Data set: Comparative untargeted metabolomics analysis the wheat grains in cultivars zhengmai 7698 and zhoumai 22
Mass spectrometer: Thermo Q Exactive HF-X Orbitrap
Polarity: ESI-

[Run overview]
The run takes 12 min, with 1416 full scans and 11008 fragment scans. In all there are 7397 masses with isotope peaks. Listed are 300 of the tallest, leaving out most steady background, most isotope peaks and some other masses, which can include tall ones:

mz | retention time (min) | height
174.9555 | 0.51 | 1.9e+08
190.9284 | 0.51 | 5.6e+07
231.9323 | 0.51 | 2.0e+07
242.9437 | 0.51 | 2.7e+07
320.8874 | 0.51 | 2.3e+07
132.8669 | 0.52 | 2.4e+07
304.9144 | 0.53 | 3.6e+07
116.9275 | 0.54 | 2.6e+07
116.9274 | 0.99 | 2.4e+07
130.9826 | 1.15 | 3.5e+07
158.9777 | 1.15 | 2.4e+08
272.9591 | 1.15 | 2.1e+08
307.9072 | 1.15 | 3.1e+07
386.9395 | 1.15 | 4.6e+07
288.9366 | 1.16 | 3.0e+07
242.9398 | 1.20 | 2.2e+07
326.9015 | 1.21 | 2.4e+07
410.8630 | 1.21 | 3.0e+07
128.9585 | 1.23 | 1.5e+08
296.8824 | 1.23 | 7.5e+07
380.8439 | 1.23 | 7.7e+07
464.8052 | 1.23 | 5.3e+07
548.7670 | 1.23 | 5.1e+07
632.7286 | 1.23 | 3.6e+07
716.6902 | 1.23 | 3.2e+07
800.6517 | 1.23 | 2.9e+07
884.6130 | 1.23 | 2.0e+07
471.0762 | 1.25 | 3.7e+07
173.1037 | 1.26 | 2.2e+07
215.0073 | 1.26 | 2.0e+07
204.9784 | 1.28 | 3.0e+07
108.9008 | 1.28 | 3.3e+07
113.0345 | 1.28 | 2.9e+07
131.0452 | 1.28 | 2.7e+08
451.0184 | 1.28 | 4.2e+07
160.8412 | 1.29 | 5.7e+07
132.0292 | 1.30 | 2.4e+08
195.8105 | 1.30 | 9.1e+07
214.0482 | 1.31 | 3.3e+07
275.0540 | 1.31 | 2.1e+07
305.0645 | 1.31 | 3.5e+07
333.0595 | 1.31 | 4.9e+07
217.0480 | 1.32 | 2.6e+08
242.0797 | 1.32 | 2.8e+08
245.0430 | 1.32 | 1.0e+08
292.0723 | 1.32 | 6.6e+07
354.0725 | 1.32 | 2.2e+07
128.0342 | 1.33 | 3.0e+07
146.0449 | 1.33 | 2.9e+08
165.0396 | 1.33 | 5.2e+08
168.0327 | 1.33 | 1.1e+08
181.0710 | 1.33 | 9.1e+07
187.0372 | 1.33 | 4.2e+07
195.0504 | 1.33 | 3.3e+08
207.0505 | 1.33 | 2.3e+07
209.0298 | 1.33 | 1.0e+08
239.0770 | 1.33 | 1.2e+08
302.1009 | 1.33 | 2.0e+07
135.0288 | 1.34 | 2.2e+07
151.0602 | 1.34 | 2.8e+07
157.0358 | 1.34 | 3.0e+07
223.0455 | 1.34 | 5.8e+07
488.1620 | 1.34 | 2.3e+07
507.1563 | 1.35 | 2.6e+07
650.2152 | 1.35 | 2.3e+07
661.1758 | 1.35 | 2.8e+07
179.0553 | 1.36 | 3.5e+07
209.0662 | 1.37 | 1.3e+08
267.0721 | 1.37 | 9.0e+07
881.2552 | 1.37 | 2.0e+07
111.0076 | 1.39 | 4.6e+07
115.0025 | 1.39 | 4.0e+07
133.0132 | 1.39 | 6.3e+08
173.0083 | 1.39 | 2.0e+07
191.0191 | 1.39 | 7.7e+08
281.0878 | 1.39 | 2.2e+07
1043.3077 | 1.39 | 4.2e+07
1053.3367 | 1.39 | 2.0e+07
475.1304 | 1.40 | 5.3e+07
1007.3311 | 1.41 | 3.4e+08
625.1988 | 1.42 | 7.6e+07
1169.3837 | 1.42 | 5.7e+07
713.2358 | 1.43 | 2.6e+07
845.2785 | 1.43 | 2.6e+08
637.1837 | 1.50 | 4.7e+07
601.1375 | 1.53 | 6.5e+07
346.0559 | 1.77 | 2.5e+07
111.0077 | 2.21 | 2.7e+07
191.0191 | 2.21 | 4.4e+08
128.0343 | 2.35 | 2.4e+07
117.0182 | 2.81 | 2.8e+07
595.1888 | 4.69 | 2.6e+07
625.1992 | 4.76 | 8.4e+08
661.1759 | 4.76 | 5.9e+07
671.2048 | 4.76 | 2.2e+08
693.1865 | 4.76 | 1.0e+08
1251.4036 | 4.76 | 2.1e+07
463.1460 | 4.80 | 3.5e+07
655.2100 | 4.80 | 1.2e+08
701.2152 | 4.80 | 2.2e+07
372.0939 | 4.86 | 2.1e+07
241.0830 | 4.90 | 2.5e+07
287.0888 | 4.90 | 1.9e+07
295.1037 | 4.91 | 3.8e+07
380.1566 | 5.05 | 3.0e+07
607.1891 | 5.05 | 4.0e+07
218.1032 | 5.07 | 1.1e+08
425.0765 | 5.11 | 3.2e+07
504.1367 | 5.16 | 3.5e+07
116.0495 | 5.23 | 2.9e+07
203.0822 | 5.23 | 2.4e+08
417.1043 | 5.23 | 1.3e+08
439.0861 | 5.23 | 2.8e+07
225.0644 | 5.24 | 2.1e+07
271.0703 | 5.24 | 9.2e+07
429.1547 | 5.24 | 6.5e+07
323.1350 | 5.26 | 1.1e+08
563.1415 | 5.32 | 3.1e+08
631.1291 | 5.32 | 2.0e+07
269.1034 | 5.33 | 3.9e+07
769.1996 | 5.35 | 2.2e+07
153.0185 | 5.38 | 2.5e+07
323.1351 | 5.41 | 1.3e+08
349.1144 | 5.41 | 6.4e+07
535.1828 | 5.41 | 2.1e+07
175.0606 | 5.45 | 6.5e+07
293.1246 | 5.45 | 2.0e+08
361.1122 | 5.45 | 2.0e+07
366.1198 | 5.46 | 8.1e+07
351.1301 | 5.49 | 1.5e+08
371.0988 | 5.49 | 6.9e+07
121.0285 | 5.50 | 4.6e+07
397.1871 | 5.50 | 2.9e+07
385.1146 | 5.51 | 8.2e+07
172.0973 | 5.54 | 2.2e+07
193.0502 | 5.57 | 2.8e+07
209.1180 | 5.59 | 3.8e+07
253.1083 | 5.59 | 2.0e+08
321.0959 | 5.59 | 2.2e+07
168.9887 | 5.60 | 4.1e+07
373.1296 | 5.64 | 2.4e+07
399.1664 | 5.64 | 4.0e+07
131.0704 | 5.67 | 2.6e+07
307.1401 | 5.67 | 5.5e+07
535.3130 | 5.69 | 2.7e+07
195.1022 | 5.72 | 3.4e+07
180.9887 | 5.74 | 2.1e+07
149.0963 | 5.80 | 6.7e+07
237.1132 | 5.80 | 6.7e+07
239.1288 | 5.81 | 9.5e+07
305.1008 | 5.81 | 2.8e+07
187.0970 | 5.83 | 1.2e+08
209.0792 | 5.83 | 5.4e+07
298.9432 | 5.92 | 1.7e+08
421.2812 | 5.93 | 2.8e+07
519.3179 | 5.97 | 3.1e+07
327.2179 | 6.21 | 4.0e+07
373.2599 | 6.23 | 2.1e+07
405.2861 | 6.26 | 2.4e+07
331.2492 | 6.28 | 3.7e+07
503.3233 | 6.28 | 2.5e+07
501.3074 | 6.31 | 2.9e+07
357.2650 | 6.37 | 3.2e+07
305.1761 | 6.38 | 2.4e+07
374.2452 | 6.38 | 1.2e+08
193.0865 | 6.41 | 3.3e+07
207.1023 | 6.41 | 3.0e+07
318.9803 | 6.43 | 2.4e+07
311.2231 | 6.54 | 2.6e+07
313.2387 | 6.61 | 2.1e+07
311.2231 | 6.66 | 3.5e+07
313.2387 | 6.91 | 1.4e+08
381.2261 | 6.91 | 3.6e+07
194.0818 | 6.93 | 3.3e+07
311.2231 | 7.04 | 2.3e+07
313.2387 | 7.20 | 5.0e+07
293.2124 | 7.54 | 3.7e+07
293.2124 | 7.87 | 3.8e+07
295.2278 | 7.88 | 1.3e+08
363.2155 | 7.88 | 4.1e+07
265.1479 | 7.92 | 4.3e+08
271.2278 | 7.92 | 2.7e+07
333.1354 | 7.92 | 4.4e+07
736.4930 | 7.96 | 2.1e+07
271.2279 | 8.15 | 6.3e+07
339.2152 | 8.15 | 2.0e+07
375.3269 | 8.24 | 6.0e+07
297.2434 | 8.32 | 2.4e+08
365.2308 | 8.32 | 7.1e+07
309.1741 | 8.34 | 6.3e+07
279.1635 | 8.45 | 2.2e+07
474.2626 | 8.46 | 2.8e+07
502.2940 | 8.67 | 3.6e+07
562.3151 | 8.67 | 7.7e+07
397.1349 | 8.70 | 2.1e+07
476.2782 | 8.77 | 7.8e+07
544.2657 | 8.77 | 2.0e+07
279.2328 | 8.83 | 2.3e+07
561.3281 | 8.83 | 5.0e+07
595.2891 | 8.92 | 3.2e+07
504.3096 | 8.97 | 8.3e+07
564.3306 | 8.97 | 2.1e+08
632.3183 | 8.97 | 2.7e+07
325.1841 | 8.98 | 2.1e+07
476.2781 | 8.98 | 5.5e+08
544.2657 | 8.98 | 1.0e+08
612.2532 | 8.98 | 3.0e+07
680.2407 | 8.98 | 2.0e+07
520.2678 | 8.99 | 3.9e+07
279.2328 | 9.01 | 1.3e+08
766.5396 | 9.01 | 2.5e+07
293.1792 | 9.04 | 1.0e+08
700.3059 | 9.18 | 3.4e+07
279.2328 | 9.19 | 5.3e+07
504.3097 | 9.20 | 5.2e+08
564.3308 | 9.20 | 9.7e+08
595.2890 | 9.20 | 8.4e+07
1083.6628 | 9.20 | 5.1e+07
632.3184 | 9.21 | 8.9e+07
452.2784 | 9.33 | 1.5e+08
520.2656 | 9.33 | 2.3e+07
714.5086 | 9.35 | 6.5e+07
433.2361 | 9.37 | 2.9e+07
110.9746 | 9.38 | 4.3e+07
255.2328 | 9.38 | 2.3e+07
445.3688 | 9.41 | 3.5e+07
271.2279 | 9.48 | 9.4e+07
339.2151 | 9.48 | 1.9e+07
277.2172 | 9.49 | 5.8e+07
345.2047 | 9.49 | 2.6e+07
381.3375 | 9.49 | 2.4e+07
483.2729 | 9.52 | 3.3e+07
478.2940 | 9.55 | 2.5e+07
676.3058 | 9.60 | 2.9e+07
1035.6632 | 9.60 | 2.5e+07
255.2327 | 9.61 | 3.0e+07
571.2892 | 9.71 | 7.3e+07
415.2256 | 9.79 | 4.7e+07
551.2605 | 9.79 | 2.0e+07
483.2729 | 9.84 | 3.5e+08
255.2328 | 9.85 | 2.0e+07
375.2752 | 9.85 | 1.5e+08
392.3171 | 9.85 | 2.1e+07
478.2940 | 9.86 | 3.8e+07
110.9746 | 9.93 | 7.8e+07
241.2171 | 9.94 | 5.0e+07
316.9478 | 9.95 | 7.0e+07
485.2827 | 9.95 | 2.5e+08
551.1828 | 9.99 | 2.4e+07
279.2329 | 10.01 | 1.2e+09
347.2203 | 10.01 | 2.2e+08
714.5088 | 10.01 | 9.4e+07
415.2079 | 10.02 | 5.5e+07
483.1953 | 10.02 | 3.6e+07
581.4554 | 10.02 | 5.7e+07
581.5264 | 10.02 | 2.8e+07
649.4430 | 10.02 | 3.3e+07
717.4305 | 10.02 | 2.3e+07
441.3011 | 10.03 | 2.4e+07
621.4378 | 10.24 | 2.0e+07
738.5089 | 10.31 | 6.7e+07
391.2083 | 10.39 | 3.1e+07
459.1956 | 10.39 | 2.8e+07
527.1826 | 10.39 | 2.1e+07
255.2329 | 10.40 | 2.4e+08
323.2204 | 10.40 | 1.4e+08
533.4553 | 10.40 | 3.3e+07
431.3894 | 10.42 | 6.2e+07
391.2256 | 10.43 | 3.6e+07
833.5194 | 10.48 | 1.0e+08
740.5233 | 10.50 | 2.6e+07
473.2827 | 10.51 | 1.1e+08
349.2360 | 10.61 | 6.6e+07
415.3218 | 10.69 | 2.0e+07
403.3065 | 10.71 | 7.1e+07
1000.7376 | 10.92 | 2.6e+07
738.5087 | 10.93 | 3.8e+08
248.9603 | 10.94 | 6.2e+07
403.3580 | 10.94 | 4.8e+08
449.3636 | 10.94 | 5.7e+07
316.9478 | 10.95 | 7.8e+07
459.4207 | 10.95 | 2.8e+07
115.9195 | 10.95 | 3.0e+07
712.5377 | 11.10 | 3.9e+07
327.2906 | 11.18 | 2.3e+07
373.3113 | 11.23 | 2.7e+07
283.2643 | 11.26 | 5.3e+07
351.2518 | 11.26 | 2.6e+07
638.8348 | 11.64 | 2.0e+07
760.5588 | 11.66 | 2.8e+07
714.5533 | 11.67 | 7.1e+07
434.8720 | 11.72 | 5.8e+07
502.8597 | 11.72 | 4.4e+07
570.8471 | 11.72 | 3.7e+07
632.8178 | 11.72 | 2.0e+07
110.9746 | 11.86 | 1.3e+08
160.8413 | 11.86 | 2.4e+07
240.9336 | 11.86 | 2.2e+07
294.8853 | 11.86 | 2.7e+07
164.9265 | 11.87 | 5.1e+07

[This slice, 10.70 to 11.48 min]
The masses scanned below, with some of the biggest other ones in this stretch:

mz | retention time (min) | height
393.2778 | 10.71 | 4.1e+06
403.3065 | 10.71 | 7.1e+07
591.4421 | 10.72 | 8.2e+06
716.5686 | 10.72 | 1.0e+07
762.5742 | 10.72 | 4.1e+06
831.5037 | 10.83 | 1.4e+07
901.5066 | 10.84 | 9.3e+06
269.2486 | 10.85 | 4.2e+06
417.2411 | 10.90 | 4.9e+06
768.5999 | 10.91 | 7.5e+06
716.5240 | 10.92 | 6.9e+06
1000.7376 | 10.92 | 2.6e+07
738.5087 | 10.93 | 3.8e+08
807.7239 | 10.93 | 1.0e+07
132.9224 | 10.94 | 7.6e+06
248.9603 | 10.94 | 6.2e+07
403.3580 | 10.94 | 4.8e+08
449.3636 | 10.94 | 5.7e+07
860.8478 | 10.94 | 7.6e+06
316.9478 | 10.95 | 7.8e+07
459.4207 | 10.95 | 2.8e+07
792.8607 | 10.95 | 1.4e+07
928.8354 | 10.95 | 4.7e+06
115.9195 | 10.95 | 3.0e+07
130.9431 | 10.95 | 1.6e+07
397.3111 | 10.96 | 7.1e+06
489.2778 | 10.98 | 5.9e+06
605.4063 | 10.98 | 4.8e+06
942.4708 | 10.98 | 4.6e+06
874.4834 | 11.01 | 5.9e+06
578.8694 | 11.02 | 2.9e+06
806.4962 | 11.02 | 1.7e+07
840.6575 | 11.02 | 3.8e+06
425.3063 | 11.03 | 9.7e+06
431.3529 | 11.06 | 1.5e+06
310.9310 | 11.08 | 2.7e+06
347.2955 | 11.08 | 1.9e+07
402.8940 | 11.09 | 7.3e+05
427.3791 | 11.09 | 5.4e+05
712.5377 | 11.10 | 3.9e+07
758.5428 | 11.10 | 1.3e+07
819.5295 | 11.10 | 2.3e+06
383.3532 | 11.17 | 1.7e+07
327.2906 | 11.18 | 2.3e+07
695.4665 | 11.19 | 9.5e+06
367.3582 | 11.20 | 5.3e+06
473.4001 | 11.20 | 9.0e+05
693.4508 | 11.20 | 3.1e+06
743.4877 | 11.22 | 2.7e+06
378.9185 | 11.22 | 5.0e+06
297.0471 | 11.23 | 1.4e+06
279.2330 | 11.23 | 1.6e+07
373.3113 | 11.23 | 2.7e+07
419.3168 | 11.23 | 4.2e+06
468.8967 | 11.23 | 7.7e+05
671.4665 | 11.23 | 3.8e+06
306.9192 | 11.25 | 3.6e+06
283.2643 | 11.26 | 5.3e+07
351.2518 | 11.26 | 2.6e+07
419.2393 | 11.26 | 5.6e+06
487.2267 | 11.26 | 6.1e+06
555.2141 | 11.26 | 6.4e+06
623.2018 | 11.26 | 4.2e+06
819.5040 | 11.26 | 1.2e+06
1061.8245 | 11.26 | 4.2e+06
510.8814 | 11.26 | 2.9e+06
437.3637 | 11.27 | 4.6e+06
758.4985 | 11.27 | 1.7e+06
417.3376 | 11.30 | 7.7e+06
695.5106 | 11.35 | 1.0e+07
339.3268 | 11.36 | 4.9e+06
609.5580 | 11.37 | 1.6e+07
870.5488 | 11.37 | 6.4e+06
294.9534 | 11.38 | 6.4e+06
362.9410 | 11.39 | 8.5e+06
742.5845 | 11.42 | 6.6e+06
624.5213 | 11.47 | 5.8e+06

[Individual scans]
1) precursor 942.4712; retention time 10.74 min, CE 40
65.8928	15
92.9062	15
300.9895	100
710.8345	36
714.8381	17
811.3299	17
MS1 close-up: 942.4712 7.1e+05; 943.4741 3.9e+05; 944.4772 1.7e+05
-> Best ion formula, uncertain: C46H72NO19-.
Candidates for C45H71NO17 [M+HCOO]-, with the chance of each:
  midecamycin acetate, CCC(=O)OC1CC(=O)OC(C)CC=CC=CC(OC(C)=O)C(C)CC(CC=O)C(OC2OC(C)C(OC3CC(C)(OC(C)=O)C(OC(=O)CC)C(C)O3)C(N(C)C)C2O)C1OC: 0.29
  something else: 0.71
Peak formulas, by exact mass:
  300.9895 C6H7NO13-•
  811.3299 C39H55O18-

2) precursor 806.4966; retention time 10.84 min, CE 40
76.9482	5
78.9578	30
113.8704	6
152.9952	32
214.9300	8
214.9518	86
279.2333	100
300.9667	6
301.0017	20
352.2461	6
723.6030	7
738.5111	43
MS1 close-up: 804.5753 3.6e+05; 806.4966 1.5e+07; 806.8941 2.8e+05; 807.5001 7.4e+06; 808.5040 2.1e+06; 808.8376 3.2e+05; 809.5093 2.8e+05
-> Ion formula C42H74NNaO10P-; adduct and structure open. Another ion of the same compound would help confirm this.

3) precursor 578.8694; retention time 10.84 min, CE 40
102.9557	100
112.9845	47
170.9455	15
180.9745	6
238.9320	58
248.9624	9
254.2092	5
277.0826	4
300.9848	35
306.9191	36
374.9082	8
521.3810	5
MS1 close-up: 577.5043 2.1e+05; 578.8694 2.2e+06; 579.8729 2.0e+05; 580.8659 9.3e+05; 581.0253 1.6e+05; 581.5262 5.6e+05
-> Reads as inorganic or metal-containing ion.

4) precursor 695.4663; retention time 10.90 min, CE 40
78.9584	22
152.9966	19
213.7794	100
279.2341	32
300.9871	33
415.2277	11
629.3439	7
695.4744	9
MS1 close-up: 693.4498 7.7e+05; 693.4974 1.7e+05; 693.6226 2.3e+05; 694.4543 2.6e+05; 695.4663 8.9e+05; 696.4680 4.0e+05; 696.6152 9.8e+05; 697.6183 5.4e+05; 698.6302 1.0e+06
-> Ion formula C39H68O8P-; adduct and structure open. A better scan would help confirm this. Some main peaks are unassigned, so the spectrum may be mixed.

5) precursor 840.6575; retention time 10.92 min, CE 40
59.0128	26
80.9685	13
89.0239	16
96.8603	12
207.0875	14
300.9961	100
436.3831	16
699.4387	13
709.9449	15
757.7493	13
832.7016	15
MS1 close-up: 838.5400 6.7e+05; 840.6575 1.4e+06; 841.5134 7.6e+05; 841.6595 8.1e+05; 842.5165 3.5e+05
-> Best ion formula, uncertain: C48H90NO10-.

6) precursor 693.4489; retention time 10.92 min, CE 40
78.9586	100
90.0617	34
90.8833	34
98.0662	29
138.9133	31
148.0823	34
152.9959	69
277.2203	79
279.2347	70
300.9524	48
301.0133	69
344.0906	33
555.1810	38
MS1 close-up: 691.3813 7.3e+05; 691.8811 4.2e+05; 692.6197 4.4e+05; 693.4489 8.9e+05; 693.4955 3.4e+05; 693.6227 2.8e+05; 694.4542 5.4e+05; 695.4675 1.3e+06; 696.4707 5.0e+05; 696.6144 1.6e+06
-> Best ion formula, uncertain: C37H67NaO8P-. Another ion of the same compound would help confirm this.

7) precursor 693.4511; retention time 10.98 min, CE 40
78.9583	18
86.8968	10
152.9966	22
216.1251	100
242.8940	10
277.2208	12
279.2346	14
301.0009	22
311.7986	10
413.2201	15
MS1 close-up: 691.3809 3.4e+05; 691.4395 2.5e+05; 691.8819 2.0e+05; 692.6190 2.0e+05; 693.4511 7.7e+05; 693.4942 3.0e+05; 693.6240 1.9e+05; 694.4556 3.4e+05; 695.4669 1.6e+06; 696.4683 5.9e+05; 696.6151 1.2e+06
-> Ion formula C39H66O8P-; adduct and structure open. A better scan would help confirm this. Some main peaks are unassigned, so the spectrum may be mixed.

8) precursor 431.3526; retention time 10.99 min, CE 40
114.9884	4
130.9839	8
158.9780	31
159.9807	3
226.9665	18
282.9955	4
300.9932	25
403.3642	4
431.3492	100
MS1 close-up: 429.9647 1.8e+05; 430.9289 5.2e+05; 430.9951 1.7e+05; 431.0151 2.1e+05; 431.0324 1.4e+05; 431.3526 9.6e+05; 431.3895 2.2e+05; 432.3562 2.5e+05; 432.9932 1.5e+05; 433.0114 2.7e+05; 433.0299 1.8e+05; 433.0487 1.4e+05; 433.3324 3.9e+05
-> Best ion formula, uncertain: C28H47O3-. Another ion of the same compound would help confirm this. The spectrum may be mixed.

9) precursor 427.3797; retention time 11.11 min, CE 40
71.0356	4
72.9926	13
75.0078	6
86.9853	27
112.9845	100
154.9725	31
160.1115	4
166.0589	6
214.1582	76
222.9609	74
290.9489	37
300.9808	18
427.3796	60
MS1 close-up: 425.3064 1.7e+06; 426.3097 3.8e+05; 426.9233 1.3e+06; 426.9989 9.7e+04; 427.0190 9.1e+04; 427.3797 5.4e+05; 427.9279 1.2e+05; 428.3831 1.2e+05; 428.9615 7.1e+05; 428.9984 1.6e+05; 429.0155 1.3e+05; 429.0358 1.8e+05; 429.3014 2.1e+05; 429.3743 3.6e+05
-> Unknown. The spectrum may be mixed.

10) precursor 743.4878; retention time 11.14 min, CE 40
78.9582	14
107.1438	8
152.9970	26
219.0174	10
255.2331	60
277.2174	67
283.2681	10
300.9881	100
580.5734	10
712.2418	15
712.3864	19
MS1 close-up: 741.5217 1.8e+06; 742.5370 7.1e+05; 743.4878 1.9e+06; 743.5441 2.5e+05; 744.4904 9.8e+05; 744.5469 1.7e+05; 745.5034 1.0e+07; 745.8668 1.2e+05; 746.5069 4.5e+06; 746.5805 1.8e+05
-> Ion formula C40H72O10P-; adduct and structure open.

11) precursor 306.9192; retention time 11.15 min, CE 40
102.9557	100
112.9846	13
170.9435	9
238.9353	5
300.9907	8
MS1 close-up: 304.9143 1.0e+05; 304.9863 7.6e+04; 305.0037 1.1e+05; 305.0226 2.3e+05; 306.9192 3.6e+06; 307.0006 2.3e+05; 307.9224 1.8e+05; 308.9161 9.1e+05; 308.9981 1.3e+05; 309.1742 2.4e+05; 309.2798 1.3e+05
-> Reads as inorganic or metal-containing ion.

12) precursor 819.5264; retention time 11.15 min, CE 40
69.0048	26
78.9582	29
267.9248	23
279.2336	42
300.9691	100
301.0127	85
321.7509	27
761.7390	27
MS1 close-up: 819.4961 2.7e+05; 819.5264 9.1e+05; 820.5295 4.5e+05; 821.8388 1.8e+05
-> Best ion formula, uncertain: C46H75O12-. Some main peaks are unassigned, so the spectrum may be mixed.

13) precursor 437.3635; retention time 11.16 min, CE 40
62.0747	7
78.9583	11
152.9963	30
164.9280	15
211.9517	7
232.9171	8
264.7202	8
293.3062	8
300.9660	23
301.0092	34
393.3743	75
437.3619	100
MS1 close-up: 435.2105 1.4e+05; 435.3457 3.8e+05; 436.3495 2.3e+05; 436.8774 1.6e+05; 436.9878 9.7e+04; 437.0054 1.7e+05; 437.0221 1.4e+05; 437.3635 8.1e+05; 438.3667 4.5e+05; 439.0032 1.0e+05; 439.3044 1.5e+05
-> Best ion formula, uncertain: C27H49O4-.

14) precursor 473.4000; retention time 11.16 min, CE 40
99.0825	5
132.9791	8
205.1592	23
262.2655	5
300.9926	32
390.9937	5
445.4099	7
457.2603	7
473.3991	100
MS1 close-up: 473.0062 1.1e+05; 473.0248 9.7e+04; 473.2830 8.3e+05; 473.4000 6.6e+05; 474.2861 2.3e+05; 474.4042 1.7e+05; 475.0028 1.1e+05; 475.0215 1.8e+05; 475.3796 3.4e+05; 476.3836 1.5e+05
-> Best ion formula, uncertain: C31H53O3-. A better scan would help confirm this. The spectrum may be mixed.

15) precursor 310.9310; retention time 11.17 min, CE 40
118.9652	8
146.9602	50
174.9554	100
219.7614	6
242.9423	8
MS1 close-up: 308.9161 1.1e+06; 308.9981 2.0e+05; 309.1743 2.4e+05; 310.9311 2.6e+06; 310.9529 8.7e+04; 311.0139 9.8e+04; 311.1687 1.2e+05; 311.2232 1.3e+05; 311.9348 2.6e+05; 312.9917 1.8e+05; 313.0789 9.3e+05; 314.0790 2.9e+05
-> Reads as inorganic or metal-containing ion.

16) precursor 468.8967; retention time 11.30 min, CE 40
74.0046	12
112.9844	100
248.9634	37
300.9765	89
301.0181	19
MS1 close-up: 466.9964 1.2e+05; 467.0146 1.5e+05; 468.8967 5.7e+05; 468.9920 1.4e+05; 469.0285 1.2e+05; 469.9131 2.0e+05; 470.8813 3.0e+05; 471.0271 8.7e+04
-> Reads as inorganic or metal-containing ion.

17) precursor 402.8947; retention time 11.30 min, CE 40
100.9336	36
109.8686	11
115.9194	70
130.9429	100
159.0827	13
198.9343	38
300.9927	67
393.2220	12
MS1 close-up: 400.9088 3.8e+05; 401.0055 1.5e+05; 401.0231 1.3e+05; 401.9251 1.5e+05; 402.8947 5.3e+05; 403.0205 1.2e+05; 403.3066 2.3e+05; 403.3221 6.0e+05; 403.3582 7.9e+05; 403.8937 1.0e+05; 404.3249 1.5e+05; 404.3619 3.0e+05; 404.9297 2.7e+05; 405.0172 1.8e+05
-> Reads as inorganic or metal-containing ion. The spectrum may be mixed.

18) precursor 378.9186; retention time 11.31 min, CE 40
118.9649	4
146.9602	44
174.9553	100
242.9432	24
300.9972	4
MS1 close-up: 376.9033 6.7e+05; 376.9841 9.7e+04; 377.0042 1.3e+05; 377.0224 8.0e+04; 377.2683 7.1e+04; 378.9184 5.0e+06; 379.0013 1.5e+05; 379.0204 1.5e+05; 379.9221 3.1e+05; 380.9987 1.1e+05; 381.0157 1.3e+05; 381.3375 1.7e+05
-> Reads as inorganic or metal-containing ion.

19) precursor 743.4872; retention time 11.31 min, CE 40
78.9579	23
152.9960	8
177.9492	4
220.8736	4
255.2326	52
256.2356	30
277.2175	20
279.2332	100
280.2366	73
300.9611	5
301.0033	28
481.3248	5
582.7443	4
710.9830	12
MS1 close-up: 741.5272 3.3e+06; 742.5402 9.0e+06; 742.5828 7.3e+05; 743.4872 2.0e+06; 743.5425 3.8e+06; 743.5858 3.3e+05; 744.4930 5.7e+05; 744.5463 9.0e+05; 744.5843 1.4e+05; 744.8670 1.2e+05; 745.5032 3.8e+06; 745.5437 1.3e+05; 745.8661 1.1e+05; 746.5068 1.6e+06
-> Ion formula C40H72O10P-; adduct and structure open. A better scan would help confirm this. The spectrum may be mixed.

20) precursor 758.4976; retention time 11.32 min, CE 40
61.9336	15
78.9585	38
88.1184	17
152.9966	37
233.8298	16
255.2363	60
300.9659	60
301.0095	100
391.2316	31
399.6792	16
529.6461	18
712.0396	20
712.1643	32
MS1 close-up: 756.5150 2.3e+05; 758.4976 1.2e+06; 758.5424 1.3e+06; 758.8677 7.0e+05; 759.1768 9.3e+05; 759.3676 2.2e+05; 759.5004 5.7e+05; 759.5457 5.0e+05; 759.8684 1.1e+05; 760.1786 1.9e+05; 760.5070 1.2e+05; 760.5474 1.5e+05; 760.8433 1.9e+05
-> Best ion formula, uncertain: C40H73NO10P-. Some main peaks are unassigned, so the spectrum may be mixed. The spectrum may be mixed.

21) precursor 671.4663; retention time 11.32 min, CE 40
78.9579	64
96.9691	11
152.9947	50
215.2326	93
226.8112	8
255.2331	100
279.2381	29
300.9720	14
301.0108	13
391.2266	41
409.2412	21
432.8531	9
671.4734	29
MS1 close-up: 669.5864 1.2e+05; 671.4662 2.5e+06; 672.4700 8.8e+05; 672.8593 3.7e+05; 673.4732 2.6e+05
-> Best ion formula, uncertain: C37H68O8P-. A better scan would help confirm this.

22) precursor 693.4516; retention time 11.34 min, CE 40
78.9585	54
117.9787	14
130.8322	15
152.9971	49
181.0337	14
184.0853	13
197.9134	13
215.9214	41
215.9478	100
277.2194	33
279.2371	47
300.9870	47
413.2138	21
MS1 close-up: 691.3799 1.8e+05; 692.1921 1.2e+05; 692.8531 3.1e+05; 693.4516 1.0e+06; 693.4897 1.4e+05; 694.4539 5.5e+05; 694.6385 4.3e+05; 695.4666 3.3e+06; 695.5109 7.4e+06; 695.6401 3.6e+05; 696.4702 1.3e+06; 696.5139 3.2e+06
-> Ion formula C39H66O8P-; adduct and structure open.

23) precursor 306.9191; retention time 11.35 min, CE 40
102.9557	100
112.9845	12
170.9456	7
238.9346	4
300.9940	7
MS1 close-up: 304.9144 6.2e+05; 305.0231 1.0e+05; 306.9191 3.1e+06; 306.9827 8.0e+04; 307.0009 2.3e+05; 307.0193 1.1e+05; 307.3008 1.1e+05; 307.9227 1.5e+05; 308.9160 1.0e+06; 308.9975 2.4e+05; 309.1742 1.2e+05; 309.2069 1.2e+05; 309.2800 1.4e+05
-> Reads as inorganic or metal-containing ion.

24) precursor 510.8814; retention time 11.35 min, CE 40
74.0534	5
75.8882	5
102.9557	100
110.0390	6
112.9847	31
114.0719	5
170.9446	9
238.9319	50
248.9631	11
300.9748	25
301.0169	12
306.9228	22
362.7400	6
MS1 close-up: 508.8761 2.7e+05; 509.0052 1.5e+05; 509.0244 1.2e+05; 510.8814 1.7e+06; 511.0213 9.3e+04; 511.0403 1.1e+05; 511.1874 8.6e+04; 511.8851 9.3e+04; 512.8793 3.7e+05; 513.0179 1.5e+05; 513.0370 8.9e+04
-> Reads as inorganic or metal-containing ion.

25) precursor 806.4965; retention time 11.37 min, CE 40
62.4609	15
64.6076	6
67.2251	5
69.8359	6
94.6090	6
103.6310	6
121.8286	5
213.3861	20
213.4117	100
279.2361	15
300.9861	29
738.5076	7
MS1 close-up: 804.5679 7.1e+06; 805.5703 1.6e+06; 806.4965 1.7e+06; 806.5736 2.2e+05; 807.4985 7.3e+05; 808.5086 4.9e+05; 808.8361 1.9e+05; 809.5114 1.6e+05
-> Best ion formula, uncertain: C42H74NNaO10P-. Another ion of the same compound would help confirm this. Some main peaks are unassigned, so the spectrum may be mixed.

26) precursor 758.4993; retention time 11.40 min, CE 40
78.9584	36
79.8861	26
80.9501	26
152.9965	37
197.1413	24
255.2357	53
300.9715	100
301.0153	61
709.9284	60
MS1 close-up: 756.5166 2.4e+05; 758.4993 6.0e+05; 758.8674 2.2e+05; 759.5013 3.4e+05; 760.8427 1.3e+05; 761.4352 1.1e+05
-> Best ion formula, uncertain: C40H73NO10P-. A better scan would help confirm this. Some main peaks are unassigned, so the spectrum may be mixed.

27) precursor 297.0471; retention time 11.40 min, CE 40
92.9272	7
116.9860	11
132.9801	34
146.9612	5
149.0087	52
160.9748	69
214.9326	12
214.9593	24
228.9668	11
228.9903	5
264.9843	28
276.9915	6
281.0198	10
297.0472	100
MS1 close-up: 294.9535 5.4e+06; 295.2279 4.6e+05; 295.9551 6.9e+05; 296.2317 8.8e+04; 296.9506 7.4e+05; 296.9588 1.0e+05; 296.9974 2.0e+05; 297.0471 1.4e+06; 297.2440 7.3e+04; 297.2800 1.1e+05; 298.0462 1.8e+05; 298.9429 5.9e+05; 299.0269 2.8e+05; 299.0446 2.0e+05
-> Reads as inorganic or metal-containing ion. A better scan would help confirm this.

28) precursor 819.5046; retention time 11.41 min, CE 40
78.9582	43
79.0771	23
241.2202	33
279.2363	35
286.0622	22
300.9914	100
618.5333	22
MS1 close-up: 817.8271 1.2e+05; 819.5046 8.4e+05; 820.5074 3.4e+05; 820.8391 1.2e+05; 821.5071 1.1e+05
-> Best ion formula, uncertain: C42H76O13P-. A better scan would help confirm this.

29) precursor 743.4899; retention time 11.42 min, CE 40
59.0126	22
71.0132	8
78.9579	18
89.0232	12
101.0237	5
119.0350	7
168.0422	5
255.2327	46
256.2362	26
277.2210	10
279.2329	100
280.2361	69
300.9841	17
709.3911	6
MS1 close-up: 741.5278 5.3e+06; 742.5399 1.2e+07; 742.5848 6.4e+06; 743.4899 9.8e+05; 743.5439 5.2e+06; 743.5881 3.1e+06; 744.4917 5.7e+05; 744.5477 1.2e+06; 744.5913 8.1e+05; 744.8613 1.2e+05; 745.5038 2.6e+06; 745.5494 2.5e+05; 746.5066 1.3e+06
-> Best ion formula, uncertain: C40H72O10P-. The spectrum may be mixed.

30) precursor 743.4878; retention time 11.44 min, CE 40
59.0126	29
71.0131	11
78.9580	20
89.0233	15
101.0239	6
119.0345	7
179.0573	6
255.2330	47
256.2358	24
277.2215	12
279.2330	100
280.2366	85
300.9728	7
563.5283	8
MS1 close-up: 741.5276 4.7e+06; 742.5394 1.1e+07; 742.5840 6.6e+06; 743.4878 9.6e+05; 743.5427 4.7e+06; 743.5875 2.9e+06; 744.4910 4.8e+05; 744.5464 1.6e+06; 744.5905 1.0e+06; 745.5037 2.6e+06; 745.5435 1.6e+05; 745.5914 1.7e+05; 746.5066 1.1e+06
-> Best ion formula, uncertain: C40H72O10P-. The spectrum may be mixed.

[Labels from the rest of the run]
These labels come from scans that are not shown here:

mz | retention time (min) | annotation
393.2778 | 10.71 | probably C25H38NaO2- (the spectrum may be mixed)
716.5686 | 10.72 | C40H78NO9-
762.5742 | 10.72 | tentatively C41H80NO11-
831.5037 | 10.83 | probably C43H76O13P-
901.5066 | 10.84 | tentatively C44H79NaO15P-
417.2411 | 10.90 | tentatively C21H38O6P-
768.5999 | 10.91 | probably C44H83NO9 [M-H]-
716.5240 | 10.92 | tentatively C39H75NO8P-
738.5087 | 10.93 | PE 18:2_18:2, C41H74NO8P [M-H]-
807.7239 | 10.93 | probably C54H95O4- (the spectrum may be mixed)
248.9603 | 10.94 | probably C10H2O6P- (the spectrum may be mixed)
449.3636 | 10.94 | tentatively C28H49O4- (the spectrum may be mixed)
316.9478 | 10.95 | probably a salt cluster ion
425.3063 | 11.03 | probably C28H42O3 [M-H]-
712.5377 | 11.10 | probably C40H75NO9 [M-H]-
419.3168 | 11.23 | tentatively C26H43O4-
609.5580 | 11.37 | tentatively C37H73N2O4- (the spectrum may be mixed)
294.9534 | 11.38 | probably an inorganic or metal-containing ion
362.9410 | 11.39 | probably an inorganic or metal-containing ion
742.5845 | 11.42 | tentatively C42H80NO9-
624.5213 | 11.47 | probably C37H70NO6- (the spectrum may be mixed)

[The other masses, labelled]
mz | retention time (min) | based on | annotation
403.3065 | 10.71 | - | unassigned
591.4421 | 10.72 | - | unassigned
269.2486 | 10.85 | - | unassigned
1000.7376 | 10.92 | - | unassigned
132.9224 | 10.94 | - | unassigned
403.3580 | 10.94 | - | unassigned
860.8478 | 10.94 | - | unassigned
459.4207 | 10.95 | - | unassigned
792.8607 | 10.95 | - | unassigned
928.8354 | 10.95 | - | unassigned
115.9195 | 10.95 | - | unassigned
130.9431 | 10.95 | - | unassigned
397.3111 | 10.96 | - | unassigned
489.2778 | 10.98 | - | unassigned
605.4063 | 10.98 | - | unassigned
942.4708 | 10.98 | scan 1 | tentatively C46H72NO19-
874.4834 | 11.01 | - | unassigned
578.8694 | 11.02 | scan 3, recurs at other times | probably an inorganic or metal-containing ion (perhaps background, or a peak's tail)
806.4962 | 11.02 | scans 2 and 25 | probably C42H74NNaO10P-
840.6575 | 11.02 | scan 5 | tentatively C48H90NO10-
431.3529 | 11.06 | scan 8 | tentatively C28H47O3- (the spectrum may be mixed)
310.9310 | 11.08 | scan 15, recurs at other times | probably an inorganic or metal-containing ion (perhaps background, or a peak's tail)
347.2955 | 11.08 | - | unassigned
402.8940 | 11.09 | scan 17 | probably an inorganic or metal-containing ion
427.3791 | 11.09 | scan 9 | unassigned
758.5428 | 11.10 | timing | probably [M+HCOO]- of the molecule that gives 712.5377 (C40H75NO9)
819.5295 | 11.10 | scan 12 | tentatively C46H75O12- (the spectrum may be mixed)
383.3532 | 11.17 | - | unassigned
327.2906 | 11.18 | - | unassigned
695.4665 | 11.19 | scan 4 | probably C39H68O8P- (the spectrum may be mixed)
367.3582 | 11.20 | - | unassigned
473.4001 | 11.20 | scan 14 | tentatively C31H53O3- (the spectrum may be mixed)
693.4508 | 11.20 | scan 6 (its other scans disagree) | tentatively C37H67NaO8P-
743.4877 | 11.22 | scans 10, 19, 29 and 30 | probably C40H72O10P-
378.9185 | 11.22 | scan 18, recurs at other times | probably an inorganic or metal-containing ion (perhaps background, or a peak's tail)
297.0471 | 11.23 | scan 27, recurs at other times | probably an inorganic or metal-containing ion (perhaps background, or a peak's tail)
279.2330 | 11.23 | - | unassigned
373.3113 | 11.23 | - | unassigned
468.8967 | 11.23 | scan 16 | probably an inorganic or metal-containing ion
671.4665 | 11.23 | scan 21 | tentatively C37H68O8P-
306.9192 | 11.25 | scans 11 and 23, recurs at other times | probably an inorganic or metal-containing ion (perhaps background, or a peak's tail)
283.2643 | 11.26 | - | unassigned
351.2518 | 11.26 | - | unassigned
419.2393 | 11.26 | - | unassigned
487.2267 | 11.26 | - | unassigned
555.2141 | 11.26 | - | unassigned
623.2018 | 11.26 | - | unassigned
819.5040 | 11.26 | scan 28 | tentatively C42H76O13P-
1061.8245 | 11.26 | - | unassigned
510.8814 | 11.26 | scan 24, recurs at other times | probably an inorganic or metal-containing ion (perhaps background, or a peak's tail)
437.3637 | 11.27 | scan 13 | tentatively C27H49O4-
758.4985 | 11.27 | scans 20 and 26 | tentatively C40H73NO10P- (the spectrum may be mixed)
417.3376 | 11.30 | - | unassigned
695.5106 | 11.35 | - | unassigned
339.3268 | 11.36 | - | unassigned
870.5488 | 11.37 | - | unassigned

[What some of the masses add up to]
- At 11.10 min, 2 masses probably come from one molecule, C40H75NO9: 712.5377 [M-H]- and 758.5428 [M+HCOO]-.